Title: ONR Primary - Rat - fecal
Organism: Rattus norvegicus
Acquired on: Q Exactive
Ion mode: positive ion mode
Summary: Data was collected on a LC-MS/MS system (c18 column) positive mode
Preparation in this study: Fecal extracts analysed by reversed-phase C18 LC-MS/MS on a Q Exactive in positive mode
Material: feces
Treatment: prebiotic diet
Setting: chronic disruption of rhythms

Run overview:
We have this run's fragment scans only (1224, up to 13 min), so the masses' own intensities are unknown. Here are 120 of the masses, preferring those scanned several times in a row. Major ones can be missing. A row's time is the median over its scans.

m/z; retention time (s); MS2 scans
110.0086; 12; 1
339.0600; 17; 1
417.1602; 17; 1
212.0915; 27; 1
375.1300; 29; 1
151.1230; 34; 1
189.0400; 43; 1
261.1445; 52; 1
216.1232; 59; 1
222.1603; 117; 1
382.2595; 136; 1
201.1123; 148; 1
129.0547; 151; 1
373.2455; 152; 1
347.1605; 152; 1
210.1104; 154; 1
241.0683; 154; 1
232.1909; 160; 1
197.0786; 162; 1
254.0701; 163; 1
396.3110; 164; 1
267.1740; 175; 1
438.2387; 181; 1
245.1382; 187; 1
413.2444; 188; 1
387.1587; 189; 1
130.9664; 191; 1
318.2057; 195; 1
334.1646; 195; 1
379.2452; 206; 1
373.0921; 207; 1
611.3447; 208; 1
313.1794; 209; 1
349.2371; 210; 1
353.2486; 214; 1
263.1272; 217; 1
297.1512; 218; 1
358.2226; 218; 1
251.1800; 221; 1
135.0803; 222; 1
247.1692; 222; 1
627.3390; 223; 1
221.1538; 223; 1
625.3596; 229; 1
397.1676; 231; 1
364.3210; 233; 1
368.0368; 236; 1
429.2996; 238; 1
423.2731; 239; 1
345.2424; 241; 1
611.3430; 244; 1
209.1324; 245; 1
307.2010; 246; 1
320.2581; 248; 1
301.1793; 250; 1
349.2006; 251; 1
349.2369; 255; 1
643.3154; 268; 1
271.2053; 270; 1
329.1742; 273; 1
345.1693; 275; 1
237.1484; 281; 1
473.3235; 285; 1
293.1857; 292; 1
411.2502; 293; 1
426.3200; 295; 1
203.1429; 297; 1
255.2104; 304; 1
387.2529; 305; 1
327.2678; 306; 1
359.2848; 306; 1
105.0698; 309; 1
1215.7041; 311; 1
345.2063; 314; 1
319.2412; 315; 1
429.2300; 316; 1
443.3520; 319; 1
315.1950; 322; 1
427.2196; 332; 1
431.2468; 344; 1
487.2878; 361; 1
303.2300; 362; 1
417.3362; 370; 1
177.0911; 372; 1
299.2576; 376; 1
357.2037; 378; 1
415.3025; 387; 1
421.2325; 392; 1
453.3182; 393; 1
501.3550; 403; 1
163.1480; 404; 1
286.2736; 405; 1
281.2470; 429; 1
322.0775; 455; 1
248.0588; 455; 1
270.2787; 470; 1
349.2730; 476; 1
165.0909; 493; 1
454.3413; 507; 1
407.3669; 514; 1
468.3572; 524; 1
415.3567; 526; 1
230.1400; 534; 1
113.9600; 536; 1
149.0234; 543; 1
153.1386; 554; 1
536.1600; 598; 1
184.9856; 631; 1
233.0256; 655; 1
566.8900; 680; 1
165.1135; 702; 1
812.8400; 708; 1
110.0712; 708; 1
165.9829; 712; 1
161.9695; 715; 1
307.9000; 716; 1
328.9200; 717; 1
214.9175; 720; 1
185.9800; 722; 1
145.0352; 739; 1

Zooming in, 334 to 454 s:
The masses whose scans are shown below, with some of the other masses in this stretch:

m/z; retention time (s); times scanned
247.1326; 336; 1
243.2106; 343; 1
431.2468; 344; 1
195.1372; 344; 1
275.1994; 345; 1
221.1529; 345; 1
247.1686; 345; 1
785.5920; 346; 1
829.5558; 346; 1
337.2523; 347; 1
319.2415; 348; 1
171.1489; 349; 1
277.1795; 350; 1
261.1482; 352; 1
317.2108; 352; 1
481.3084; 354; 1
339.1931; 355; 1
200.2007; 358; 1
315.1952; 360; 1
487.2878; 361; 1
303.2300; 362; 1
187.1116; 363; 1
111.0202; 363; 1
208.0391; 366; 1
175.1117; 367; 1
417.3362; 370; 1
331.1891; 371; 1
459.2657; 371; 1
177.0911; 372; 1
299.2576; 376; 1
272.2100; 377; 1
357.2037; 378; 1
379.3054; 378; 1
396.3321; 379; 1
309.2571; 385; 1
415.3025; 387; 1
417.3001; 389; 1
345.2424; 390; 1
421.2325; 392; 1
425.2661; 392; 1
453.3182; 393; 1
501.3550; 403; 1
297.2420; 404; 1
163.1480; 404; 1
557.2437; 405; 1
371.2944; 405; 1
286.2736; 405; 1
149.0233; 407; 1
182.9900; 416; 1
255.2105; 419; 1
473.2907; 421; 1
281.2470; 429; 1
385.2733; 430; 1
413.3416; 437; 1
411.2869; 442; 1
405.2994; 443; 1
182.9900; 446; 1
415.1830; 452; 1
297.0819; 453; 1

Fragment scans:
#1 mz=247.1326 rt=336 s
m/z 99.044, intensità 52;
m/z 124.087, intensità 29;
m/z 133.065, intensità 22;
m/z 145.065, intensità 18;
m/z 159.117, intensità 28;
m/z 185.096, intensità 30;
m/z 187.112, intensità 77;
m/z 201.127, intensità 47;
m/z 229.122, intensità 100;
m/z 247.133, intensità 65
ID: Composition C15H19O3+; not identified further. (p = 1.00).
Peak assignments: 247.133: precursor | 229.122: C15H17O2+ (H2O lost) | 201.127: C14H17O+ (CH2O2 lost) | 187.112: C13H15O+ (C2H4O2 lost) | 185.096: C13H13O+ (C2H6O2 lost) | 159.117: C12H15+ (C3H4O3 lost) | 145.065: C10H9O+ | 133.065: C9H9O+ | 99.044: C5H7O2+

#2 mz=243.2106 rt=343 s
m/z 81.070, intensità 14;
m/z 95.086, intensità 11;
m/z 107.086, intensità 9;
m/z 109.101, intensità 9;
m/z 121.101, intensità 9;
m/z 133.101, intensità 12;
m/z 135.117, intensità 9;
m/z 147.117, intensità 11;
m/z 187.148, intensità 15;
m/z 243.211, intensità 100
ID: Composition C18H27+; not identified further. (p = 1.00).
Peak assignments: 243.211: precursor | 187.148: C14H19+ (C4H8 lost) | 147.117: C11H15+ (C7H12 lost) | 135.117: C10H15+ | 133.101: C10H13+ | 121.101: C9H13+ | 109.101: C8H13+ | 107.086: C8H11+ | 95.086: C7H11+ | 81.070: C6H9+

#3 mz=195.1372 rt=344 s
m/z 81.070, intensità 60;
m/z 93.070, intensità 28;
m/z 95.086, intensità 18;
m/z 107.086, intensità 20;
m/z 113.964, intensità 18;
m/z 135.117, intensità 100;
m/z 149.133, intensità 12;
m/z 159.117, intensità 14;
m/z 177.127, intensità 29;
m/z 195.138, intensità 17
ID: Composition C12H19O2+; not identified further. (p = 1.00).
Peak assignments: 195.138: precursor | 177.127: C12H17O+ (H2O lost) | 159.117: C12H15+ (2 H2O lost) | 149.133: C11H17+ (CH2O2 lost) | 135.117: C10H15+ (C2H4O2 lost) | 107.086: C8H11+ (C4H8O2 lost) | 95.086: C7H11+ | 93.070: C7H9+ | 81.070: C6H9+

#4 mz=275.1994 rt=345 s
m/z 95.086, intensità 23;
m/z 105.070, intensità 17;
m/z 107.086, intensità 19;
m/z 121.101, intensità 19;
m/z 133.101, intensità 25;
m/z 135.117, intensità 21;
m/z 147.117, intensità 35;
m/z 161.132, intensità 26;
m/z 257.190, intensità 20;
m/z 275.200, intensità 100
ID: Composition C18H27O2+; not identified further. (p = 1.00). Class: Fatty Acyls.
Peak assignments: 275.200: precursor | 257.190: C18H25O+ (H2O lost) | 161.132: C12H17+ | 147.117: C11H15+ | 135.117: C10H15+ | 133.101: C10H13+ | 121.101: C9H13+ | 107.086: C8H11+ | 105.070: C8H9+ | 95.086: C7H11+

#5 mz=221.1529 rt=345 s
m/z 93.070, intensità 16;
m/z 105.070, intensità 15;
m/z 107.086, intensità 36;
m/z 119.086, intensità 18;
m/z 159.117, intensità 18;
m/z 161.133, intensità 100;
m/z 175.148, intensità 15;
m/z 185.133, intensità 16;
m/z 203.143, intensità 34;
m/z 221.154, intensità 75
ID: Level 3: related to the [M+H-H2O]+ ion of Walleminone, C=C1CC(O)C(O)C(C)C(=O)CC2C1CC2(C)C, with -CH2 (-14.0157 Da). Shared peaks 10, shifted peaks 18. Ion formula C14H21O2+. The formula is firmer than the structure.
Peak assignments: 221.154: precursor | 203.143: C14H19O+ (H2O lost) | 185.133: C14H17+ (2 H2O lost) | 175.148: C13H19+ (CH2O2 lost) | 161.133: C12H17+ (C2H4O2 lost) | 159.117: C12H15+ (C2H6O2 lost) | 119.086: C9H11+ | 107.086: C8H11+ | 105.070: C8H9+ | 93.070: C7H9+

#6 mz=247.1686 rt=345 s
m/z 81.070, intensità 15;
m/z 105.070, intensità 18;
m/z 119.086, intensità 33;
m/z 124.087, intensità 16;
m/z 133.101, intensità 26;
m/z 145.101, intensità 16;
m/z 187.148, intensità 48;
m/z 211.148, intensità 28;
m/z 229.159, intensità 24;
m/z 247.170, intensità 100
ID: Composition C16H23O2+; not identified further. (p = 1.00).
Peak assignments: 247.170: precursor | 229.159: C16H21O+ (H2O lost) | 211.148: C16H19+ (2 H2O lost) | 187.148: C14H19+ (C2H4O2 lost) | 145.101: C11H13+ | 133.101: C10H13+ | 119.086: C9H11+ | 105.070: C8H9+ | 81.070: C6H9+

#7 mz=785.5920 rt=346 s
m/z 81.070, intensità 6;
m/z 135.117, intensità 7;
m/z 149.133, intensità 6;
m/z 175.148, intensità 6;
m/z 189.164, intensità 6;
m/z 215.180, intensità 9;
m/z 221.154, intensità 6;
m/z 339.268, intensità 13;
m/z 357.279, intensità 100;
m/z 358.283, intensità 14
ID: Composition C48H81O8+; not identified further. (p = 1.00). Class: Steroids and steroid derivatives.
Peak assignments: 357.279: C24H37O2+ | 339.268: C24H35O+ | 221.154: C14H21O2+ | 215.180: C16H23+ | 189.164: C14H21+ | 175.148: C13H19+ | 149.133: C11H17+ | 135.117: C10H15+ | 81.070: C6H9+

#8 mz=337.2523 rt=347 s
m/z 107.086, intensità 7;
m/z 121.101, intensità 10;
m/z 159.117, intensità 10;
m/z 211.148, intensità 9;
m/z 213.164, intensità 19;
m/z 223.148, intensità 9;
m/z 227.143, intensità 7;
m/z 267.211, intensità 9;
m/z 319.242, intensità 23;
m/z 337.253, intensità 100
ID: Composition C24H33O+; not identified further. (p = 0.99).
Peak assignments: 337.253: precursor | 319.242: C24H31+ (H2O lost) | 267.211: C20H27+ (C4H6O lost) | 227.143: C16H19O+ | 223.148: C17H19+ | 213.164: C16H21+ | 211.148: C16H19+ | 159.117: C12H15+ | 121.101: C9H13+ | 107.086: C8H11+

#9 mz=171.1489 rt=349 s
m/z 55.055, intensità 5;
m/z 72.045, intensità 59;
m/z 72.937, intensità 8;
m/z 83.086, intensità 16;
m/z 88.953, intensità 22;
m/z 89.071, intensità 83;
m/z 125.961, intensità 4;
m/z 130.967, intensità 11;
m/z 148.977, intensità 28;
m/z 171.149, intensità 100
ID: Composition C9H19N2O+; not identified further. (p = 0.96).
Peak assignments: 171.149: precursor | 89.071: C3H9N2O+ (C6H10 lost) | 83.086: C6H11+ (C3H8N2O lost) | 72.045: C3H6NO+ (C6H13N lost) | 55.055: C4H7+
Chance of each structure for C9H18N2O [M+H]+: 3-Cyclohexyl-1,1-dimethylurea, CN(C)C(=O)NC1CCCCC1: 0.37 | other: 0.63

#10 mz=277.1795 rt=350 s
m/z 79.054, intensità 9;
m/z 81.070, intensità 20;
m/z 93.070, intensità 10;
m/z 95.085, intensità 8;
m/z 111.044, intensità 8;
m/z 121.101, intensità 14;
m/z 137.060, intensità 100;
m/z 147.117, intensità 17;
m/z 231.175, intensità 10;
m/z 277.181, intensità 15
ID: Composition C17H25O3+; not identified further. (p = 1.00).
Peak assignments: 277.181: precursor | 231.175: C16H23O+ (CH2O2 lost) | 147.117: C11H15+ | 137.060: C8H9O2+ | 121.101: C9H13+ | 111.044: C6H7O2+ | 95.085: C7H11+ | 93.070: C7H9+ | 81.070: C6H9+ | 79.054: C6H7+

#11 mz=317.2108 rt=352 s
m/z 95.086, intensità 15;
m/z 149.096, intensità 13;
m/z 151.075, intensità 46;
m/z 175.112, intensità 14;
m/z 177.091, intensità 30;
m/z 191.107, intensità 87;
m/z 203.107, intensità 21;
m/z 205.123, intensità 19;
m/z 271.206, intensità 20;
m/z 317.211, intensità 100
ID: Composition C20H29O3+; not identified further. (p = 1.00).
Peak assignments: 317.211: precursor | 271.206: C19H27O+ (CH2O2 lost) | 205.123: C13H17O2+ | 203.107: C13H15O2+ | 191.107: C12H15O2+ | 177.091: C11H13O2+ | 175.112: C12H15O+ | 151.075: C9H11O2+ | 149.096: C10H13O+ | 95.086: C7H11+

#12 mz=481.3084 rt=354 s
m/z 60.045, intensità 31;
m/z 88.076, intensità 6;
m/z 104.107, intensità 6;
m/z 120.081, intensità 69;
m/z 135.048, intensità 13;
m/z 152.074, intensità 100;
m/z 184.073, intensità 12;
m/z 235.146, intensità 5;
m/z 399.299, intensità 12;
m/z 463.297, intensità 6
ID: Low-mass fragments fit 120.081 C8H10N+, 104.107 C5H14NO+, 88.076 C4H10NO+, 60.045 C2H6NO+.

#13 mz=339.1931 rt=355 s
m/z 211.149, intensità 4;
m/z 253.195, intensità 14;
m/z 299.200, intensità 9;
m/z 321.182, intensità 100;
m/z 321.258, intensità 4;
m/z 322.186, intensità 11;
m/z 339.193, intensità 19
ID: Likely formula C20H28O3 ([M+Na]+, ion C20H28NaO3+). (p = 0.92).
Peak assignments: 339.193: precursor | 321.182: C20H26NaO2+ (H2O lost) | 299.200: C20H27O2+ (HNaO lost) | 253.195: C19H25+ (CH3NaO3 lost) | 211.149: C16H19+
Chance of each structure for C20H28O3 [M+Na]+: CC(C)(O)c1ccc2c(c1)CCC1C(C)(C(=O)O)CCCC21C: 0.47 | CC(C)c1ccc2c(c1)C(O)CC1C(C)(C(=O)O)CCCC21C: 0.10 | other: 0.43

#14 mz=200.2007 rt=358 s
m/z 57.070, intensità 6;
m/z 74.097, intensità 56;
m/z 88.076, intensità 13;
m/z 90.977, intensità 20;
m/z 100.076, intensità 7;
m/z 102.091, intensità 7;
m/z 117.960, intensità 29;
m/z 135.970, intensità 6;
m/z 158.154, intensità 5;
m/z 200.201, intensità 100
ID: Likely formula C12H25NO ([M+H]+, ion C12H26NO+). (p = 0.97).
Peak assignments: 200.201: precursor | 158.154: C9H20NO+ (C3H6 lost) | 102.091: C5H12NO+ (C7H14 lost) | 100.076: C5H10NO+ | 88.076: C4H10NO+ | 74.097: C4H12N+ | 57.070: C4H9+
Chance of each structure for C12H25NO [M+H]+: N,N-diethyloctanamide, CCCCCCCC(=O)N(CC)CC: 0.34 | N-methyl-N-propyloctanamide, CCCCCCCC(=O)N(C)CCC: 0.08 | Dodecanamide, CCCCCCCCCCCC(N)=O: 0.03 | other: 0.55

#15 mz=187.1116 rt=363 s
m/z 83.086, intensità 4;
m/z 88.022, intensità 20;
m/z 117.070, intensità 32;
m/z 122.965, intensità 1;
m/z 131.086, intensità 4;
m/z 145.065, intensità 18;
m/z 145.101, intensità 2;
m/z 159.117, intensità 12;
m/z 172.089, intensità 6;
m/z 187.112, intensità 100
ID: Composition C13H15O+; not identified further. (p = 0.99).
Peak assignments: 187.112: precursor | 172.089: C12H12O+• | 159.117: C12H15+ (CO lost) | 145.101: C11H13+ (C2H2O lost) | 145.065: C10H9O+ (C3H6 lost) | 131.086: C10H11+ (C3H4O lost) | 117.070: C9H9+ (C4H6O lost) | 83.086: C6H11+

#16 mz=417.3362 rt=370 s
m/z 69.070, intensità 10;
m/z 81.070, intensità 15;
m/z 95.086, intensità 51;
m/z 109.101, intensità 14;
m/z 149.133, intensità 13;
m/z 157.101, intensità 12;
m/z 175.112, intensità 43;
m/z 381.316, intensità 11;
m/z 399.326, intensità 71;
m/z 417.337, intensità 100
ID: Composition C27H45O3+; not identified further. (p = 1.00).
Peak assignments: 417.337: precursor | 399.326: C27H43O2+ (H2O lost) | 381.316: C27H41O+ (2 H2O lost) | 175.112: C12H15O+ | 157.101: C12H13+ | 149.133: C11H17+ | 109.101: C8H13+ | 95.086: C7H11+ | 81.070: C6H9+ | 69.070: C5H9+

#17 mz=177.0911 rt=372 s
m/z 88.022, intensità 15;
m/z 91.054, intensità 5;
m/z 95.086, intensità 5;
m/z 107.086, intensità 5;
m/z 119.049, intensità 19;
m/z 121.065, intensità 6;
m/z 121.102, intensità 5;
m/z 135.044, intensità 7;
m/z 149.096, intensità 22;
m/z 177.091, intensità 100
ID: Composition C11H13O2+; not identified further. (p = 1.00).
Peak assignments: 177.091: precursor | 149.096: C10H13O+ (CO lost) | 135.044: C8H7O2+ (C3H6 lost) | 121.102: C9H13+ (C2O2 lost) | 121.065: C8H9O+ (C3H4O lost) | 119.049: C8H7O+ (C3H6O lost) | 107.086: C8H11+ (C3H2O2 lost) | 95.086: C7H11+ (C4H2O2 lost) | 91.054: C7H7+ (C4H6O2 lost)

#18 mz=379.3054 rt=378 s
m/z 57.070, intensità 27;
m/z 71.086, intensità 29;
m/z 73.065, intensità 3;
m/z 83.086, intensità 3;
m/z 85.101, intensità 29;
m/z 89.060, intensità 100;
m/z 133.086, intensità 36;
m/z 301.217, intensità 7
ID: Composition C20H43O6+; not identified further. (p = 1.00).
Peak assignments: 133.086: C6H13O3+ | 89.060: C4H9O2+ | 85.101: C6H13+ | 71.086: C5H11+ | 57.070: C4H9+

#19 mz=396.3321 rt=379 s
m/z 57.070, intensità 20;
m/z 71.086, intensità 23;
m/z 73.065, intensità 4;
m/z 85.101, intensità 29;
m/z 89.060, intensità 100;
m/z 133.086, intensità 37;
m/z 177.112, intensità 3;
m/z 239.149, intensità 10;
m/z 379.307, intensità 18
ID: Tentatively 2-[2-[2-[2-(2-decoxyethoxy)ethoxy]ethoxy]ethoxy]ethanol, CCCCCCCCCCOCCOCCOCCOCCOCCO or a related isomer (C20H42O6, [M+NH4]+). (p = 0.52). Class: Organooxygen compounds.
Peak assignments: 379.307: C20H43O6+ (NH3 lost) | 239.149: C10H23O6+ | 133.086: C6H13O3+ | 89.060: C4H9O2+ | 85.101: C6H13+ | 71.086: C5H11+ | 57.070: C4H9+

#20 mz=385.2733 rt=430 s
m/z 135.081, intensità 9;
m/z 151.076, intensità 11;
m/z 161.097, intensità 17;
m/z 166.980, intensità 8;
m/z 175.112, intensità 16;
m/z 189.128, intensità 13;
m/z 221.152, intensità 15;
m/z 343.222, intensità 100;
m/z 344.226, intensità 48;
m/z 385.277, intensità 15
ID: Composition C25H37O3+; not identified further. Another ion of the same compound would help confirm this. Much of the strong signal is not assigned to this ion.

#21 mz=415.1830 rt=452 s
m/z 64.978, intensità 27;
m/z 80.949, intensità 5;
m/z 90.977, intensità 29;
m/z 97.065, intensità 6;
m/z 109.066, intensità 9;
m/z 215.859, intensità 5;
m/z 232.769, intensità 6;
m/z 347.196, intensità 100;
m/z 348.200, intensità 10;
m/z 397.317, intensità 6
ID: Low-mass fragments fit 109.066 C7H9O+, 97.065 C6H9O+.

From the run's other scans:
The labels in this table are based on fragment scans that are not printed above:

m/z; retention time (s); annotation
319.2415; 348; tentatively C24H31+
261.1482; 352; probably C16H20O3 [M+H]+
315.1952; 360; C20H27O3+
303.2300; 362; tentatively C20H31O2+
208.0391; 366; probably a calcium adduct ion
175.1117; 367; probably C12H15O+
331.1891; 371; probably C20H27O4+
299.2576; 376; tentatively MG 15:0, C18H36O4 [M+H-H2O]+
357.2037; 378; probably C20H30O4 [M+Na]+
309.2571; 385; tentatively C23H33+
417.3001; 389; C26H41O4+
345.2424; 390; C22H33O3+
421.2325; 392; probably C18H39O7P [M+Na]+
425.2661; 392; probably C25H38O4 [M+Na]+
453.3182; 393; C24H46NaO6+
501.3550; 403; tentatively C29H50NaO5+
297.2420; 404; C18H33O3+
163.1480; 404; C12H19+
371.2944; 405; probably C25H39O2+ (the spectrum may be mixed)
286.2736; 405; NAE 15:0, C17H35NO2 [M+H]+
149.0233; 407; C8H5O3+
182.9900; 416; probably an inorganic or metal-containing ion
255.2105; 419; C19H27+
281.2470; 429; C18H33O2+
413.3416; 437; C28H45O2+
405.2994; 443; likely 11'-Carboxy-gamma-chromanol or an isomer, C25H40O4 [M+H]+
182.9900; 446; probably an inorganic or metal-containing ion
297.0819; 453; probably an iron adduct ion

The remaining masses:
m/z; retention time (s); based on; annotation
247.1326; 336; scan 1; C15H19O3+
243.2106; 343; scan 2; C18H27+
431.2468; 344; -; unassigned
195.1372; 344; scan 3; C12H19O2+
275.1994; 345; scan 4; C18H27O2+
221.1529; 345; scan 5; C14H21O2+
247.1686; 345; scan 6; C16H23O2+
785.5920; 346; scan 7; C48H81O8+
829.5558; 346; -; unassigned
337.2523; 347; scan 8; C24H33O+
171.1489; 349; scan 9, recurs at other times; C9H19N2O+ (perhaps background, or a peak's tail)
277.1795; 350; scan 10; C17H25O3+
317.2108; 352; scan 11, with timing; probably [M+H]+ of the molecule that gives 339.1931 (C20H28O3)
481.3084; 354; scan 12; unassigned
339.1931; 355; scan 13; probably C20H28O3 [M+Na]+
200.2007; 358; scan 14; probably C12H25NO [M+H]+
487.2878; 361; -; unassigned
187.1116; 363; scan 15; C13H15O+
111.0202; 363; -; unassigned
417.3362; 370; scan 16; C27H45O3+
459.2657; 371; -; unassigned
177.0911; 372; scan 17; C11H13O2+
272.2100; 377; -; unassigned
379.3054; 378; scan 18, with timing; probably [M+H]+ of the molecule that gives 396.3321 (C20H42O6), usually a lab contaminant
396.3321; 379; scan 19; tentatively 2-[2-[2-[2-(2-decoxyethoxy)ethoxy]ethoxy]ethoxy]ethanol or an isomer, C20H42O6 [M+NH4]+, usually a lab contaminant
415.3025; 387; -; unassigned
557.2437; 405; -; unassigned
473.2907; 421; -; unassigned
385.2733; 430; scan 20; probably C25H37O3+ (the spectrum may be mixed)
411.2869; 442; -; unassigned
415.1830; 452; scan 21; unassigned

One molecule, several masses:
- At 355 s, 2 masses probably come from one molecule, C20H28O3: 339.1931 [M+Na]+ and 317.2108 [M+H]+.
- At 379 s, 2 masses probably come from one molecule, tentatively 2-[2-[2-[2-(2-decoxyethoxy)ethoxy]ethoxy]ethoxy]ethanol or an isomer (C20H42O6), usually a lab contaminant: 396.3321 [M+NH4]+ and 379.3054 [M+H]+.